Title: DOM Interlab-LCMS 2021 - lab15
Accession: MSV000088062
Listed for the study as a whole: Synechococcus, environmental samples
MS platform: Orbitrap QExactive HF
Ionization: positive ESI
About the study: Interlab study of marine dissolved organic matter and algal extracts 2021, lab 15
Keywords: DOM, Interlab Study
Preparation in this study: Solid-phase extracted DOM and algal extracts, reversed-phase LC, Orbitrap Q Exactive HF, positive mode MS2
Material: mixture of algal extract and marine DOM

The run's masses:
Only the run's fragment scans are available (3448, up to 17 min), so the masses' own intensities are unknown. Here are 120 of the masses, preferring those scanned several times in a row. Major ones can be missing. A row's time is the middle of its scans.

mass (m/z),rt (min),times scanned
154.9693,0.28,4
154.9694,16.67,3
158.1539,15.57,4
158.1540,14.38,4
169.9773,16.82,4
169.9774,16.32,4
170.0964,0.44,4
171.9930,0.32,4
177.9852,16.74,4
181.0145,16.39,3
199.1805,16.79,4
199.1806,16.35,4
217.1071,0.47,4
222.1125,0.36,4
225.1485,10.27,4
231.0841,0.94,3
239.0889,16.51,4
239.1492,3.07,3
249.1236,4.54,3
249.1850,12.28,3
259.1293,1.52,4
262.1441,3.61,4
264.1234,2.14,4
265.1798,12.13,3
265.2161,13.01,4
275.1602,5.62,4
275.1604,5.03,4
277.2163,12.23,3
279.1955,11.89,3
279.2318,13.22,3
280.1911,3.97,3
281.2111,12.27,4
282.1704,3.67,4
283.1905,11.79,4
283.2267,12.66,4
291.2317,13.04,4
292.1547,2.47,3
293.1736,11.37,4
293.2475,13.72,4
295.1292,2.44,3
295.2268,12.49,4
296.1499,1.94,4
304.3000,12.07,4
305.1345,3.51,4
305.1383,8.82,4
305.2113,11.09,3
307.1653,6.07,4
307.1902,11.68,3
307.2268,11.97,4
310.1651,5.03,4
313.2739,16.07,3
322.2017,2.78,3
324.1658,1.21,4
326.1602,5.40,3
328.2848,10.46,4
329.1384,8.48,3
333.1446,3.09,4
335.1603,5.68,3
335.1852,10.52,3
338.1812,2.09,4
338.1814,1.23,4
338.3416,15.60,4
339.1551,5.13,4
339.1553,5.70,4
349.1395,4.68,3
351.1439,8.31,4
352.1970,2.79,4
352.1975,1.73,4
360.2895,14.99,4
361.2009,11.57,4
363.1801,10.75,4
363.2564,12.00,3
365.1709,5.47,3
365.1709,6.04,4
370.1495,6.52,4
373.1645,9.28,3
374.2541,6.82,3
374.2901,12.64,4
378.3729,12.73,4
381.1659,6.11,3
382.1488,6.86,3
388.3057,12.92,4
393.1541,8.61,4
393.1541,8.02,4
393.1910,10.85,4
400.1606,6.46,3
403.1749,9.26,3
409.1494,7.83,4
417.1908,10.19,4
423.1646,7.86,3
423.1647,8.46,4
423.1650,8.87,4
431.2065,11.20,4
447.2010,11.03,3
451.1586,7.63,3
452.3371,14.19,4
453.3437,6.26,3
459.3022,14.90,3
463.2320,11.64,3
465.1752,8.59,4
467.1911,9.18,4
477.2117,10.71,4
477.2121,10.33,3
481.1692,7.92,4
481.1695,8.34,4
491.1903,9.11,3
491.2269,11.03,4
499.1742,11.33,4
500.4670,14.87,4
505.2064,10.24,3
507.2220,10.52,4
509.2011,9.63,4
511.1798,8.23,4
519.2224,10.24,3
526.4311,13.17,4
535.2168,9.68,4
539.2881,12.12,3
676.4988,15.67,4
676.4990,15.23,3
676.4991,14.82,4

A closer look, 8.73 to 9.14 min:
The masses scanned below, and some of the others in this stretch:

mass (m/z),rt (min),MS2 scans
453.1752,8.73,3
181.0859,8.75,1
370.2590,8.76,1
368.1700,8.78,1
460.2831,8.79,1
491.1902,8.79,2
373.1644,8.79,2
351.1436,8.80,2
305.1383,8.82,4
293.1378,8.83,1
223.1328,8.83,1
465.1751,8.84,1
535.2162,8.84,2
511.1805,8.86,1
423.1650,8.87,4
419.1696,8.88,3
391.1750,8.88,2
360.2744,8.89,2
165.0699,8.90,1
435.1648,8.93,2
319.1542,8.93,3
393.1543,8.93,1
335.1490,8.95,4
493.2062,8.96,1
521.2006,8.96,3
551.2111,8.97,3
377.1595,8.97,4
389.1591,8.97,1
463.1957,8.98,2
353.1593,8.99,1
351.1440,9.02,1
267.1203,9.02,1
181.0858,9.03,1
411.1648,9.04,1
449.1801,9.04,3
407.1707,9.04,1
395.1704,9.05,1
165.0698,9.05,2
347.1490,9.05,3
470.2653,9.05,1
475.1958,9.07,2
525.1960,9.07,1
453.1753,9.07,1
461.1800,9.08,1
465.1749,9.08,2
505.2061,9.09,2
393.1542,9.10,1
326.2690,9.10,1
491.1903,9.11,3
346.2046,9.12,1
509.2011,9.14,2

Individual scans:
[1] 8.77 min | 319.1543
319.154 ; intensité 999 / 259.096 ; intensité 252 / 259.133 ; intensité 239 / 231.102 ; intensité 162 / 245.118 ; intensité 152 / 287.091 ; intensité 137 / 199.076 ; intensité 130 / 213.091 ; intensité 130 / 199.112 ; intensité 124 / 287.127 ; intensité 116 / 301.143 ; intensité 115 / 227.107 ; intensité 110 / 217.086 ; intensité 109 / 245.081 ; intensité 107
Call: The ion is C18H23O5+.
Peak formulas, by exact mass: 319.154 precursor | 301.143 C18H21O4+ (loss of H2O) | 259.133 C16H19O3+ (loss of C2H4O2) | 259.096 C15H15O4+ (loss of C3H8O) | 245.118 C15H17O3+ (loss of C3H6O2) | 245.081 C14H13O4+ (loss of C4H10O) | 231.102 C14H15O3+ (loss of C4H8O2) | 227.107 C15H15O2+ (loss of C3H8O3) | 217.086 C13H13O3+ | 213.091 C14H13O2+ | 199.112 C14H15O+ | 199.076 C13H11O2+

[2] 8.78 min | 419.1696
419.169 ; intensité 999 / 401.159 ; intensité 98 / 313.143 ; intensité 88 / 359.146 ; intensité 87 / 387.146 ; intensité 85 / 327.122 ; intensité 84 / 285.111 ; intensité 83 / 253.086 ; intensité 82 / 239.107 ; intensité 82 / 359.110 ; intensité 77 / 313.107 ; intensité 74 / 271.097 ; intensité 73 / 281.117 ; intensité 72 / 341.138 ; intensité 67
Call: The ion is C22H27O8+.
Peak formulas, by exact mass: 419.169 precursor | 401.159 C22H25O7+ (loss of H2O) | 387.146 C21H23O7+ (loss of CH4O) | 341.138 C20H21O5+ (loss of C2H6O3) | 313.143 C19H21O4+ | 313.107 C18H17O5+ | 281.117 C18H17O3+ | 271.097 C16H15O4+ | 253.086 C16H13O3+ | 239.107 C16H15O2+

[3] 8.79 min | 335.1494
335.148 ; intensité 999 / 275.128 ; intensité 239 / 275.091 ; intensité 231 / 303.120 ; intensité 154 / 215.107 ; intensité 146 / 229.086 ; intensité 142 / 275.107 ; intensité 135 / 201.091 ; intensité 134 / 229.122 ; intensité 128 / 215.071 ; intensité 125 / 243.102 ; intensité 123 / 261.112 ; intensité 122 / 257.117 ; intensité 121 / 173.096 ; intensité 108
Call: The ion is C18H23O6+.
Peak formulas, by exact mass: 335.148 precursor | 275.128 C16H19O4+ (loss of C2H4O2) | 275.091 C15H15O5+ (loss of C3H8O) | 261.112 C15H17O4+ (loss of C3H6O2) | 257.117 C16H17O3+ (loss of C2H6O3) | 243.102 C15H15O3+ (loss of C3H8O3) | 229.122 C15H17O2+ | 229.086 C14H13O3+ | 215.107 C14H15O2+ | 215.071 C13H11O3+ | 201.091 C13H13O2+ | 173.096 C12H13O+

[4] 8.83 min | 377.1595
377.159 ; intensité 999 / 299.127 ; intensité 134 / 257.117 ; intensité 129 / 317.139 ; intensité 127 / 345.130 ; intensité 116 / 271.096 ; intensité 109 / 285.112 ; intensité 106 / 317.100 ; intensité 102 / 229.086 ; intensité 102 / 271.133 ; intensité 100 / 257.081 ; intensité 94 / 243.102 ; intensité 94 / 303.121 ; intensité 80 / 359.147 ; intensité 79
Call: The ion is C20H25O7+.
Peak formulas, by exact mass: 377.159 precursor | 317.139 C18H21O5+ (loss of C2H4O2) | 299.127 C18H19O4+ (loss of C2H6O3) | 285.112 C17H17O4+ (loss of C3H8O3) | 271.133 C17H19O3+ | 271.096 C16H15O4+ | 257.117 C16H17O3+ | 257.081 C15H13O4+ | 243.102 C15H15O3+ | 229.086 C14H13O3+

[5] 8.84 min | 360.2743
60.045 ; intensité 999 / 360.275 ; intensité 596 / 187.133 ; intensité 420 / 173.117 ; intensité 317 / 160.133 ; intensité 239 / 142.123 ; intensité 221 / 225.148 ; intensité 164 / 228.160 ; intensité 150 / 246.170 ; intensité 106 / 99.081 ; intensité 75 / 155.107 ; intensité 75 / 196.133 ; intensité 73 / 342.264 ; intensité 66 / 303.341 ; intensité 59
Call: Likely formula C19H37NO5 ([M+H]+, ion C19H38NO5+).
Peak formulas, by exact mass: 360.275 precursor | 342.264 C19H36NO4+ (loss of H2O) | 246.170 C12H24NO4+ | 228.160 C12H22NO3+ | 196.133 C11H18NO2+ | 187.133 C10H19O3+ | 173.117 C9H17O3+ | 160.133 C8H18NO2+ | 155.107 C9H15O2+ | 142.123 C8H16NO+ | 99.081 C6H11O+ | 60.045 C2H6NO+

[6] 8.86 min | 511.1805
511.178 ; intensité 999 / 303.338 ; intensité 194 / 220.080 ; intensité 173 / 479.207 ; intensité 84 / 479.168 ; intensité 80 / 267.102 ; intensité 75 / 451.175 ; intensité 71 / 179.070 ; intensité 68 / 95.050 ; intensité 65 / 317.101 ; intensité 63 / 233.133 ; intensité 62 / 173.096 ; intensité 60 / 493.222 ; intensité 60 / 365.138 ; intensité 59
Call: Low-mass fragments fit 95.050 C6H7O+. No confident formula. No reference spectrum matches.

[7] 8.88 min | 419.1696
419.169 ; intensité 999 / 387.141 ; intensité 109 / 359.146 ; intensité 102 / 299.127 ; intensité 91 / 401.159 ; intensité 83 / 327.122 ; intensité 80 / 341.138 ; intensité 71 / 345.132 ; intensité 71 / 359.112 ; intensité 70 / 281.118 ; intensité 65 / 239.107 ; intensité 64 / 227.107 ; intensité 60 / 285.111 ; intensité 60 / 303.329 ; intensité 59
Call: The ion is C22H27O8+.
Peak formulas, by exact mass: 419.169 precursor | 401.159 C22H25O7+ (loss of H2O) | 359.112 C19H19O7+ (loss of C3H8O) | 341.138 C20H21O5+ (loss of C2H6O3) | 281.118 C18H17O3+ | 239.107 C16H15O2+ | 227.107 C15H15O2+

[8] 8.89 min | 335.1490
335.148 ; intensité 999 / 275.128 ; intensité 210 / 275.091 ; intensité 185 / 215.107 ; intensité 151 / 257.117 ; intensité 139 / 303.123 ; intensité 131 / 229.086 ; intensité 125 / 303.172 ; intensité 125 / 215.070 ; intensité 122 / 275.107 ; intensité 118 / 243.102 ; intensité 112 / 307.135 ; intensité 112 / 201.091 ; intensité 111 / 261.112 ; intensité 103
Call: The ion is C18H23O6+.
Peak formulas, by exact mass: 335.148 precursor | 303.123 C17H19O5+ (loss of CH4O) | 275.128 C16H19O4+ (loss of C2H4O2) | 275.091 C15H15O5+ (loss of C3H8O) | 261.112 C15H17O4+ (loss of C3H6O2) | 257.117 C16H17O3+ (loss of C2H6O3) | 243.102 C15H15O3+ (loss of C3H8O3) | 229.086 C14H13O3+ | 215.107 C14H15O2+ | 215.070 C13H11O3+ | 201.091 C13H13O2+

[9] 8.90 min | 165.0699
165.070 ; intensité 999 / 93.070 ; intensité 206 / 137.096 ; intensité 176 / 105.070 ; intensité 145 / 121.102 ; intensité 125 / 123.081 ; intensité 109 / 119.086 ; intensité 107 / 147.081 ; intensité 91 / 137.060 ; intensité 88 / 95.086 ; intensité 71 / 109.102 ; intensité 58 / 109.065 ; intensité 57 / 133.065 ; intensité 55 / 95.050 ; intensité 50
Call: No confident formula. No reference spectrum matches.

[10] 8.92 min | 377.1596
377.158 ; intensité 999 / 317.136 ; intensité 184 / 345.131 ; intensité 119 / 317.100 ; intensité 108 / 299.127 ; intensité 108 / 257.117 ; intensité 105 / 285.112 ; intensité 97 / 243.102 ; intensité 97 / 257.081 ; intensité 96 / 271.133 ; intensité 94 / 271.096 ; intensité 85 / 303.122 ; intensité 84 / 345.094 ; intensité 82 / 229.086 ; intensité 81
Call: Likely formula C20H24O7 ([M+H]+, ion C20H25O7+).
Peak formulas, by exact mass: 377.158 precursor | 299.127 C18H19O4+ (loss of C2H6O3) | 285.112 C17H17O4+ (loss of C3H8O3) | 271.133 C17H19O3+ | 271.096 C16H15O4+ | 257.117 C16H17O3+ | 257.081 C15H13O4+ | 243.102 C15H15O3+ | 229.086 C14H13O3+

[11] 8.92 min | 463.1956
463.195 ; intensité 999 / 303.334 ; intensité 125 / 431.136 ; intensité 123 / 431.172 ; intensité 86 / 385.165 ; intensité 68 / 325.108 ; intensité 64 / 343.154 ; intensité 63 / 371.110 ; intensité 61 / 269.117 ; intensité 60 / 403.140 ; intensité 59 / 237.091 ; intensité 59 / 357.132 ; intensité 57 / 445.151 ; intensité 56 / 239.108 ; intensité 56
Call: Ion formula probably C24H31O9+.
Chance of each structure for C24H30O9 [M+H]+: COC(=O)C1CC(OC(C)=O)C(=O)C2C1(C)CCC1C(=O)OC(C(O)c3ccco3)CC12C (0.17) | COC(=O)C1CC(OC(C)=O)C(=O)C2C1(C)CCC1C(=O)OC(c3ccoc3CO)CC12C (0.03) | none of these (0.80)
Peak formulas, by exact mass: 463.195 precursor | 431.172 C23H27O8+ (loss of CH4O) | 403.140 C21H23O8+ (loss of C3H8O) | 385.165 C22H25O6+ (loss of C2H6O3) | 343.154 C20H23O5+ | 269.117 C17H17O3+ | 239.108 C16H15O2+ | 237.091 C16H13O2+

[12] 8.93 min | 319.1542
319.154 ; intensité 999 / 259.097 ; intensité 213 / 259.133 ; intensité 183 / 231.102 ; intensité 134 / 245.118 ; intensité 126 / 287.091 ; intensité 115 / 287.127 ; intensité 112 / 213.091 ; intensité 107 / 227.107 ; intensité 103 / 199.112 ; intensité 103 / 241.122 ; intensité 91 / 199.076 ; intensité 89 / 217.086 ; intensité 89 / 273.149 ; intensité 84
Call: The ion is C18H23O5+.
Peak formulas, by exact mass: 319.154 precursor | 273.149 C17H21O3+ (loss of CH2O2) | 259.133 C16H19O3+ (loss of C2H4O2) | 259.097 C15H15O4+ (loss of C3H8O) | 245.118 C15H17O3+ (loss of C3H6O2) | 241.122 C16H17O2+ (loss of C2H6O3) | 231.102 C14H15O3+ (loss of C4H8O2) | 227.107 C15H15O2+ (loss of C3H8O3) | 217.086 C13H13O3+ | 213.091 C14H13O2+ | 199.112 C14H15O+ | 199.076 C13H11O2+

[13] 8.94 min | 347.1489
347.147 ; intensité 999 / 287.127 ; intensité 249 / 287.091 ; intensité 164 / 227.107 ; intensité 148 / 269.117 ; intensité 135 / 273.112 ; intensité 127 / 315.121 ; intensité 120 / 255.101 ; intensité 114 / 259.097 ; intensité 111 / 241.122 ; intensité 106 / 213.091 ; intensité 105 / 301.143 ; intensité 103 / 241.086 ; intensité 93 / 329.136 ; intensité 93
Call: Mass differences fit C2H4O2 to 287.127. No confident formula. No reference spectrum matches.

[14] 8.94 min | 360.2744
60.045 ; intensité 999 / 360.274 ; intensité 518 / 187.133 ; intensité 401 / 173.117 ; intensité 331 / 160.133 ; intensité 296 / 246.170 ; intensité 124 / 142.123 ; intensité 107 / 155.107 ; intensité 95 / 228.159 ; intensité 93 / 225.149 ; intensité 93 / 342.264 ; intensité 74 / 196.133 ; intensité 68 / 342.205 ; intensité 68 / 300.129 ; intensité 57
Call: Likely formula C19H37NO5 ([M+H]+, ion C19H38NO5+).
Peak formulas, by exact mass: 360.274 precursor | 342.264 C19H36NO4+ (loss of H2O) | 246.170 C12H24NO4+ | 228.159 C12H22NO3+ | 196.133 C11H18NO2+ | 187.133 C10H19O3+ | 173.117 C9H17O3+ | 160.133 C8H18NO2+ | 155.107 C9H15O2+ | 142.123 C8H16NO+ | 60.045 C2H6NO+

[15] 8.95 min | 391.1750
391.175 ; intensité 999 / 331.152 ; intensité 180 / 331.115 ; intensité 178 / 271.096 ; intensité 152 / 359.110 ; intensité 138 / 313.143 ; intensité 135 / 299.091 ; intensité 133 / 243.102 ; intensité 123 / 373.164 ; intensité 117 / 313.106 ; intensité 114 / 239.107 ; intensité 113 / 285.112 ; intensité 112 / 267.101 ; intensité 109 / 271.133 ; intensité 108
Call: Likely formula C21H26O7 ([M+H]+, ion C21H27O7+).
Peak formulas, by exact mass: 391.175 precursor | 313.143 C19H21O4+ (loss of C2H6O3) | 313.106 C18H17O5+ | 285.112 C17H17O4+ | 271.133 C17H19O3+ | 271.096 C16H15O4+ | 243.102 C15H15O3+ | 239.107 C16H15O2+

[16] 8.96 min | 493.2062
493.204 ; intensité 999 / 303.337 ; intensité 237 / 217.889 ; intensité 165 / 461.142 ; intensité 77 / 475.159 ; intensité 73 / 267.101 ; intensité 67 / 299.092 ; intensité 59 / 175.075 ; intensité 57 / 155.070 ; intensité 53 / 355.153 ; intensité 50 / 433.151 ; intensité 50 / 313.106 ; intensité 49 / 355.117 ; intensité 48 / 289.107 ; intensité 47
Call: No confident formula. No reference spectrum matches.

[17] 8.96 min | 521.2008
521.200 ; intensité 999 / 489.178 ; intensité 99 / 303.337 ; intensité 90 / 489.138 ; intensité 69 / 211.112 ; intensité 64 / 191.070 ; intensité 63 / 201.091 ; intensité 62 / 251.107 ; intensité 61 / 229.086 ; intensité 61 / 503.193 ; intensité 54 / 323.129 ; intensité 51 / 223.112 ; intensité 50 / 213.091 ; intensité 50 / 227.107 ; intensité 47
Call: Ion formula probably C26H33O11+.
Peak formulas, by exact mass: 521.200 precursor | 503.193 C26H31O10+ (loss of H2O) | 489.178 C25H29O10+ (loss of CH4O) | 323.129 C20H19O4+ | 251.107 C17H15O2+ | 229.086 C14H13O3+ | 227.107 C15H15O2+ | 223.112 C16H15O+ | 213.091 C14H13O2+ | 211.112 C15H15O+ | 201.091 C13H13O2+ | 191.070 C11H11O3+

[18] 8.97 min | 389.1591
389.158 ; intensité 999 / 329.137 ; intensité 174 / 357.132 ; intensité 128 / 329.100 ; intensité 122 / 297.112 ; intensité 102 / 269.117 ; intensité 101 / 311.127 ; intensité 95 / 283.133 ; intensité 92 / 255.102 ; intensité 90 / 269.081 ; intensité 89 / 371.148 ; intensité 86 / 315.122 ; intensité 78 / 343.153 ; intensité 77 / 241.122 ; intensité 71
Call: The ion is C21H25O7+.
Peak formulas, by exact mass: 389.158 precursor | 315.122 C18H19O5+ (loss of C3H6O2) | 311.127 C19H19O4+ (loss of C2H6O3) | 297.112 C18H17O4+ (loss of C3H8O3) | 283.133 C18H19O3+ | 269.117 C17H17O3+ | 269.081 C16H13O4+ | 255.102 C16H15O3+ | 241.122 C16H17O2+

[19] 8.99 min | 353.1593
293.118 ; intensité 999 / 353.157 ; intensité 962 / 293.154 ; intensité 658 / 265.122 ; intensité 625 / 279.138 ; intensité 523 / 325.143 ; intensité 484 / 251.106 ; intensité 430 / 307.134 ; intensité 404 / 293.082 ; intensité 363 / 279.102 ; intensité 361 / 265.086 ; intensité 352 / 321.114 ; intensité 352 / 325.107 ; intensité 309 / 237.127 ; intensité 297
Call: The ion is C18H25O7+. Another ion of the same compound would help confirm this.

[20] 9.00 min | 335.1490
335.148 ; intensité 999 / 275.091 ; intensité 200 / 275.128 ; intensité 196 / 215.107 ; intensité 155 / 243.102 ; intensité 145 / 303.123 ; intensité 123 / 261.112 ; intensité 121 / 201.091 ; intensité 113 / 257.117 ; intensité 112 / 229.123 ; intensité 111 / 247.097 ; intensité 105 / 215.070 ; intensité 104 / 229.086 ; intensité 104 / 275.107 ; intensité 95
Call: The ion is C18H23O6+.
Peak formulas, by exact mass: 335.148 precursor | 303.123 C17H19O5+ (loss of CH4O) | 275.128 C16H19O4+ (loss of C2H4O2) | 275.091 C15H15O5+ (loss of C3H8O) | 261.112 C15H17O4+ (loss of C3H6O2) | 257.117 C16H17O3+ (loss of C2H6O3) | 247.097 C14H15O4+ (loss of C4H8O2) | 243.102 C15H15O3+ (loss of C3H8O3) | 229.123 C15H17O2+ | 229.086 C14H13O3+ | 215.107 C14H15O2+ | 215.070 C13H11O3+ | 201.091 C13H13O2+

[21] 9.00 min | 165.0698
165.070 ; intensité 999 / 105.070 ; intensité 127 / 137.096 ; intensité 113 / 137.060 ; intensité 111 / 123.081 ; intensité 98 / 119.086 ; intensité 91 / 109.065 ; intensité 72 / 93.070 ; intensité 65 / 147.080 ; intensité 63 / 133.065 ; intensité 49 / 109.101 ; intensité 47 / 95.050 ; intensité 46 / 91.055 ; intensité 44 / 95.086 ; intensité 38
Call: Low-mass fragments fit 91.055 C7H7+. No confident formula. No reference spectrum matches.

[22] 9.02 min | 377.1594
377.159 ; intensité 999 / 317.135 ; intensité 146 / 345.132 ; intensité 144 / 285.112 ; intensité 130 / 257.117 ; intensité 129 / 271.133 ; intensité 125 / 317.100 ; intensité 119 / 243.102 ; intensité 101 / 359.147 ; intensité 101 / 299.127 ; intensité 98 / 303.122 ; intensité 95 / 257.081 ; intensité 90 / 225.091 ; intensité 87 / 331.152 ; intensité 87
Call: Likely formula C20H24O7 ([M+H]+, ion C20H25O7+).
Peak formulas, by exact mass: 377.159 precursor | 285.112 C17H17O4+ (loss of C3H8O3) | 271.133 C17H19O3+ | 257.117 C16H17O3+ | 257.081 C15H13O4+ | 243.102 C15H15O3+ | 225.091 C15H13O2+

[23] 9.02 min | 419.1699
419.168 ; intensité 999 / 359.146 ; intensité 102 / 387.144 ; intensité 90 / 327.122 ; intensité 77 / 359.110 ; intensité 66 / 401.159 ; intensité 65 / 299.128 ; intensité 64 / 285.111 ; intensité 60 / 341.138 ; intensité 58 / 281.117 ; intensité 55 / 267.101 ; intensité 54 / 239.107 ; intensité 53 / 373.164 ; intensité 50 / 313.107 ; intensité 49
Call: Likely formula C22H26O8 ([M+H]+, ion C22H27O8+).
Peak formulas, by exact mass: 419.168 precursor | 387.144 C21H23O7+ (loss of CH4O) | 341.138 C20H21O5+ (loss of C2H6O3) | 327.122 C19H19O5+ (loss of C3H8O3) | 313.107 C18H17O5+ | 299.128 C18H19O4+ | 281.117 C18H17O3+ | 267.101 C17H15O3+ | 239.107 C16H15O2+

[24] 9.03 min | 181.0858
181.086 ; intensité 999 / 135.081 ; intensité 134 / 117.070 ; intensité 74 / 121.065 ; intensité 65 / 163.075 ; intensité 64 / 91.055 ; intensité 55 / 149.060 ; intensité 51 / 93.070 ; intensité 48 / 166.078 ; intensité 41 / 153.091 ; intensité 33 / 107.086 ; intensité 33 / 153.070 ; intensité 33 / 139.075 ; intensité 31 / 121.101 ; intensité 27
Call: The ion is C10H13O3+.
Peak formulas, by exact mass: 181.086 precursor | 163.075 C10H11O2+ (loss of H2O) | 153.091 C9H13O2+ (loss of CO) | 149.060 C9H9O2+ (loss of CH4O) | 139.075 C8H11O2+ (loss of C2H2O) | 135.081 C9H11O+ (loss of CH2O2) | 121.065 C8H9O+ (loss of C2H4O2) | 117.070 C9H9+ (loss of CH2O2 + H2O) | 107.086 C8H11+ (loss of C2H2O3) | 93.070 C7H9+ (loss of C3H4O3) | 91.055 C7H7+ (loss of C3H6O3)

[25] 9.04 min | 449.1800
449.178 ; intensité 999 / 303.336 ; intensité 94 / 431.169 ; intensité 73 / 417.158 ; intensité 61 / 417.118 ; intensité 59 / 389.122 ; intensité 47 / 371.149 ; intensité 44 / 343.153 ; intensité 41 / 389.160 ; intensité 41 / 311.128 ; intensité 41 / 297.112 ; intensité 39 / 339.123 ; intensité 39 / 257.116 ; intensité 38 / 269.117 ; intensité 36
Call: Mass differences fit C2H4O2 to 389.160, C6H12O6 to 269.117. No confident formula. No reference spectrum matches.

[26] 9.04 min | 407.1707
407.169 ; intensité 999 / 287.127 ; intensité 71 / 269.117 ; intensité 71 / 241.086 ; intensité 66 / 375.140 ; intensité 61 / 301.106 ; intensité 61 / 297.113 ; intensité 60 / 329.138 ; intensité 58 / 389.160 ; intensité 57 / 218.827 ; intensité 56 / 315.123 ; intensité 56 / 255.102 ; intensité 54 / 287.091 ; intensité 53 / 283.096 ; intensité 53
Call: Ion formula probably C21H27O8+.
Chance of each structure for C21H26O8 [M+H]+: Ailantinol A, COC(=O)C(C)C1CC(=O)OC2CC3C(C)=CC(=O)C(O)C3(C)C3C(=O)OCC213 (0.29) | COC(=O)CC1C(C)C(=O)OC2CC3C(C)=CC(=O)C(O)C3(C)C3C(=O)OCC213 (0.03) | none of these (0.68)
Peak formulas, by exact mass: 407.169 precursor | 389.160 C21H25O7+ (loss of H2O) | 329.138 C19H21O5+ (loss of C2H6O3) | 315.123 C18H19O5+ (loss of C3H8O3) | 297.113 C18H17O4+ | 287.091 C16H15O5+ | 269.117 C17H17O3+ | 255.102 C16H15O3+ | 241.086 C15H13O3+

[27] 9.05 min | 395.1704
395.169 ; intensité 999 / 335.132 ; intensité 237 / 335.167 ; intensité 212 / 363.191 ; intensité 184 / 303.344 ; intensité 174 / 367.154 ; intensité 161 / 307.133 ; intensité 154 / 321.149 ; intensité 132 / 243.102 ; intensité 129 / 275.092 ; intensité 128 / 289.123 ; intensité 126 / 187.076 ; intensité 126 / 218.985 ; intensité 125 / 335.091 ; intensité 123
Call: Ion formula probably C20H27O8+. Another ion of the same compound would help confirm this.

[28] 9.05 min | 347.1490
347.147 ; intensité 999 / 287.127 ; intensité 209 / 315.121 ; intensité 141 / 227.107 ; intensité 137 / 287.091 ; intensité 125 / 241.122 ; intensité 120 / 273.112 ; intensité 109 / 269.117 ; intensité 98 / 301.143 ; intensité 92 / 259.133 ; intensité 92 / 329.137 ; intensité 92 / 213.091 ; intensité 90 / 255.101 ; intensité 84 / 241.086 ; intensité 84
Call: Mass differences fit CH2O2 to 301.143. No confident formula. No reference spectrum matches.

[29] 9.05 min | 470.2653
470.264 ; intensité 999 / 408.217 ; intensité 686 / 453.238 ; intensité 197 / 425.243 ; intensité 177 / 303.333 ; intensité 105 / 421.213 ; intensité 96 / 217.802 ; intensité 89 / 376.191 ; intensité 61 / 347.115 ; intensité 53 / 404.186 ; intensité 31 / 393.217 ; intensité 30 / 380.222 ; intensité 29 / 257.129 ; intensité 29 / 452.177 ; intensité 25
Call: Mass differences fit NH3 to 453.238, CH3NO to 425.243. Tentative formulas, best first: C26H36N3O5+, score 0.78. Assuming C26H36N3O5+: peaks explained: 453.238 C26H33N2O5+, 425.243 C25H33N2O4+, 421.213 C25H29N2O4+, 408.217 C25H30NO4+, 393.217 C24H29N2O3+, 380.222 C24H30NO3+, 376.191 C24H26NO3+, 257.129 C15H17N2O2+. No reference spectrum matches.

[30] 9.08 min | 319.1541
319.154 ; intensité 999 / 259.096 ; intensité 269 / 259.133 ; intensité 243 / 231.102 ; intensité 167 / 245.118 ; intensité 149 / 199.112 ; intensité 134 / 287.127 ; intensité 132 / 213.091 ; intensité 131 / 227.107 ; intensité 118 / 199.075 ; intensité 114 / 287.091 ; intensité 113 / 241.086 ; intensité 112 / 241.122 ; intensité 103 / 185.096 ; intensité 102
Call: The ion is C18H23O5+.
Peak formulas, by exact mass: 319.154 precursor | 259.133 C16H19O3+ (loss of C2H4O2) | 259.096 C15H15O4+ (loss of C3H8O) | 245.118 C15H17O3+ (loss of C3H6O2) | 241.122 C16H17O2+ (loss of C2H6O3) | 241.086 C15H13O3+ | 231.102 C14H15O3+ (loss of C4H8O2) | 227.107 C15H15O2+ (loss of C3H8O3) | 213.091 C14H13O2+ | 199.112 C14H15O+ | 199.075 C13H11O2+ | 185.096 C13H13O+

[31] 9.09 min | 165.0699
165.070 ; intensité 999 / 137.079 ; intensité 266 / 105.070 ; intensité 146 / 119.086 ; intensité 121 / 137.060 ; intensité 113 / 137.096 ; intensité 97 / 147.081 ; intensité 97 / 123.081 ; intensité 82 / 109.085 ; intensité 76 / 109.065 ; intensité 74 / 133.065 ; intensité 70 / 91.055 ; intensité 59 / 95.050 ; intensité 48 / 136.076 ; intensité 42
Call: Low-mass fragments fit 91.055 C7H7+. No confident formula. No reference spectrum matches.

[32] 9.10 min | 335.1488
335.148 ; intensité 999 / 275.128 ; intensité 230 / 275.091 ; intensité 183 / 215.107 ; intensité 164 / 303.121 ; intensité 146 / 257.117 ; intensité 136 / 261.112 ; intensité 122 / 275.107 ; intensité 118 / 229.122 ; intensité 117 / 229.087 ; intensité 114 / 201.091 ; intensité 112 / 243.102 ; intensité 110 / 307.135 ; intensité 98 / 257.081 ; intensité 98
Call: The ion is C18H23O6+.
Peak formulas, by exact mass: 335.148 precursor | 275.128 C16H19O4+ (loss of C2H4O2) | 275.091 C15H15O5+ (loss of C3H8O) | 261.112 C15H17O4+ (loss of C3H6O2) | 257.117 C16H17O3+ (loss of C2H6O3) | 257.081 C15H13O4+ | 243.102 C15H15O3+ (loss of C3H8O3) | 229.122 C15H17O2+ | 229.087 C14H13O3+ | 215.107 C14H15O2+ | 201.091 C13H13O2+

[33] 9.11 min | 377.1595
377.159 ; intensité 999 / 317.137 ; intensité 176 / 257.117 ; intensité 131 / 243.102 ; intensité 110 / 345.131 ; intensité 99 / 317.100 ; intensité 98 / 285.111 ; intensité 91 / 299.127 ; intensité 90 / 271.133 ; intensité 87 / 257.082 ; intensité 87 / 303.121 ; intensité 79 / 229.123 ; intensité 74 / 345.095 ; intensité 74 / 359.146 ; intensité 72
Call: Likely formula C20H24O7 ([M+H]+, ion C20H25O7+).
Peak formulas, by exact mass: 377.159 precursor | 299.127 C18H19O4+ (loss of C2H6O3) | 271.133 C17H19O3+ | 257.117 C16H17O3+ | 257.082 C15H13O4+ | 243.102 C15H15O3+ | 229.123 C15H17O2+

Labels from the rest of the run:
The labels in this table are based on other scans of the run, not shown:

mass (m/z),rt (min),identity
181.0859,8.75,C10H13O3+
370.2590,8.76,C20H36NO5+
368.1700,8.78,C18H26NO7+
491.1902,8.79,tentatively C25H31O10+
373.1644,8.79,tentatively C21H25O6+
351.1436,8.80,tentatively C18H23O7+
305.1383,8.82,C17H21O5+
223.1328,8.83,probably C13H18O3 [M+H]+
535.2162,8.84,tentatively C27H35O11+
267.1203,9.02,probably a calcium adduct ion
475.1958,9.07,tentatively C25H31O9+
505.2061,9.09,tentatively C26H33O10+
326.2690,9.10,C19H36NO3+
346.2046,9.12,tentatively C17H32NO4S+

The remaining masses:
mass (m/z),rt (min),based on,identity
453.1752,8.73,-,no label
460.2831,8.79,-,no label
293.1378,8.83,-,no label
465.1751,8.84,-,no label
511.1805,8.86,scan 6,no label
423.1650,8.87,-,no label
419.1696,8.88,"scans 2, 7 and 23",probably C22H26O8 [M+H]+
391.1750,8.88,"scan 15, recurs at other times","probably C21H26O7 [M+H]+ (perhaps background, or a peak's tail)"
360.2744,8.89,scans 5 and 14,probably C19H37NO5 [M+H]+
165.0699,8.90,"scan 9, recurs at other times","no label (perhaps background, or a peak's tail)"
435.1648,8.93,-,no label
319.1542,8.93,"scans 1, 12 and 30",C18H23O5+
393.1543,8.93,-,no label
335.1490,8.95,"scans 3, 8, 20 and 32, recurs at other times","C18H23O6+ (perhaps background, or a peak's tail)"
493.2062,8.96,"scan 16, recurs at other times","no label (perhaps background, or a peak's tail)"
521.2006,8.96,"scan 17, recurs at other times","tentatively C26H33O11+ (perhaps background, or a peak's tail)"
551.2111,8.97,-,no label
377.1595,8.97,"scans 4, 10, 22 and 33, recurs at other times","probably C20H24O7 [M+H]+ (perhaps background, or a peak's tail)"
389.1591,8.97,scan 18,C21H25O7+
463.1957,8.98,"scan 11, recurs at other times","tentatively C24H31O9+ (perhaps background, or a peak's tail)"
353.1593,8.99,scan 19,probably C18H25O7+
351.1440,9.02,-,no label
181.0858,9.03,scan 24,C10H13O3+
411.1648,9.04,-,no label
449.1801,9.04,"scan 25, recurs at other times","no label (perhaps background, or a peak's tail)"
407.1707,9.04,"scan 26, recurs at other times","tentatively C21H27O8+ (perhaps background, or a peak's tail)"
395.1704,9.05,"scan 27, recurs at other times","tentatively C20H27O8+ (perhaps background, or a peak's tail)"
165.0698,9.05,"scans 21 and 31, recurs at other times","no label (perhaps background, or a peak's tail)"
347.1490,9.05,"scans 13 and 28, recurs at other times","no label (perhaps background, or a peak's tail)"
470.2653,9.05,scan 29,no label
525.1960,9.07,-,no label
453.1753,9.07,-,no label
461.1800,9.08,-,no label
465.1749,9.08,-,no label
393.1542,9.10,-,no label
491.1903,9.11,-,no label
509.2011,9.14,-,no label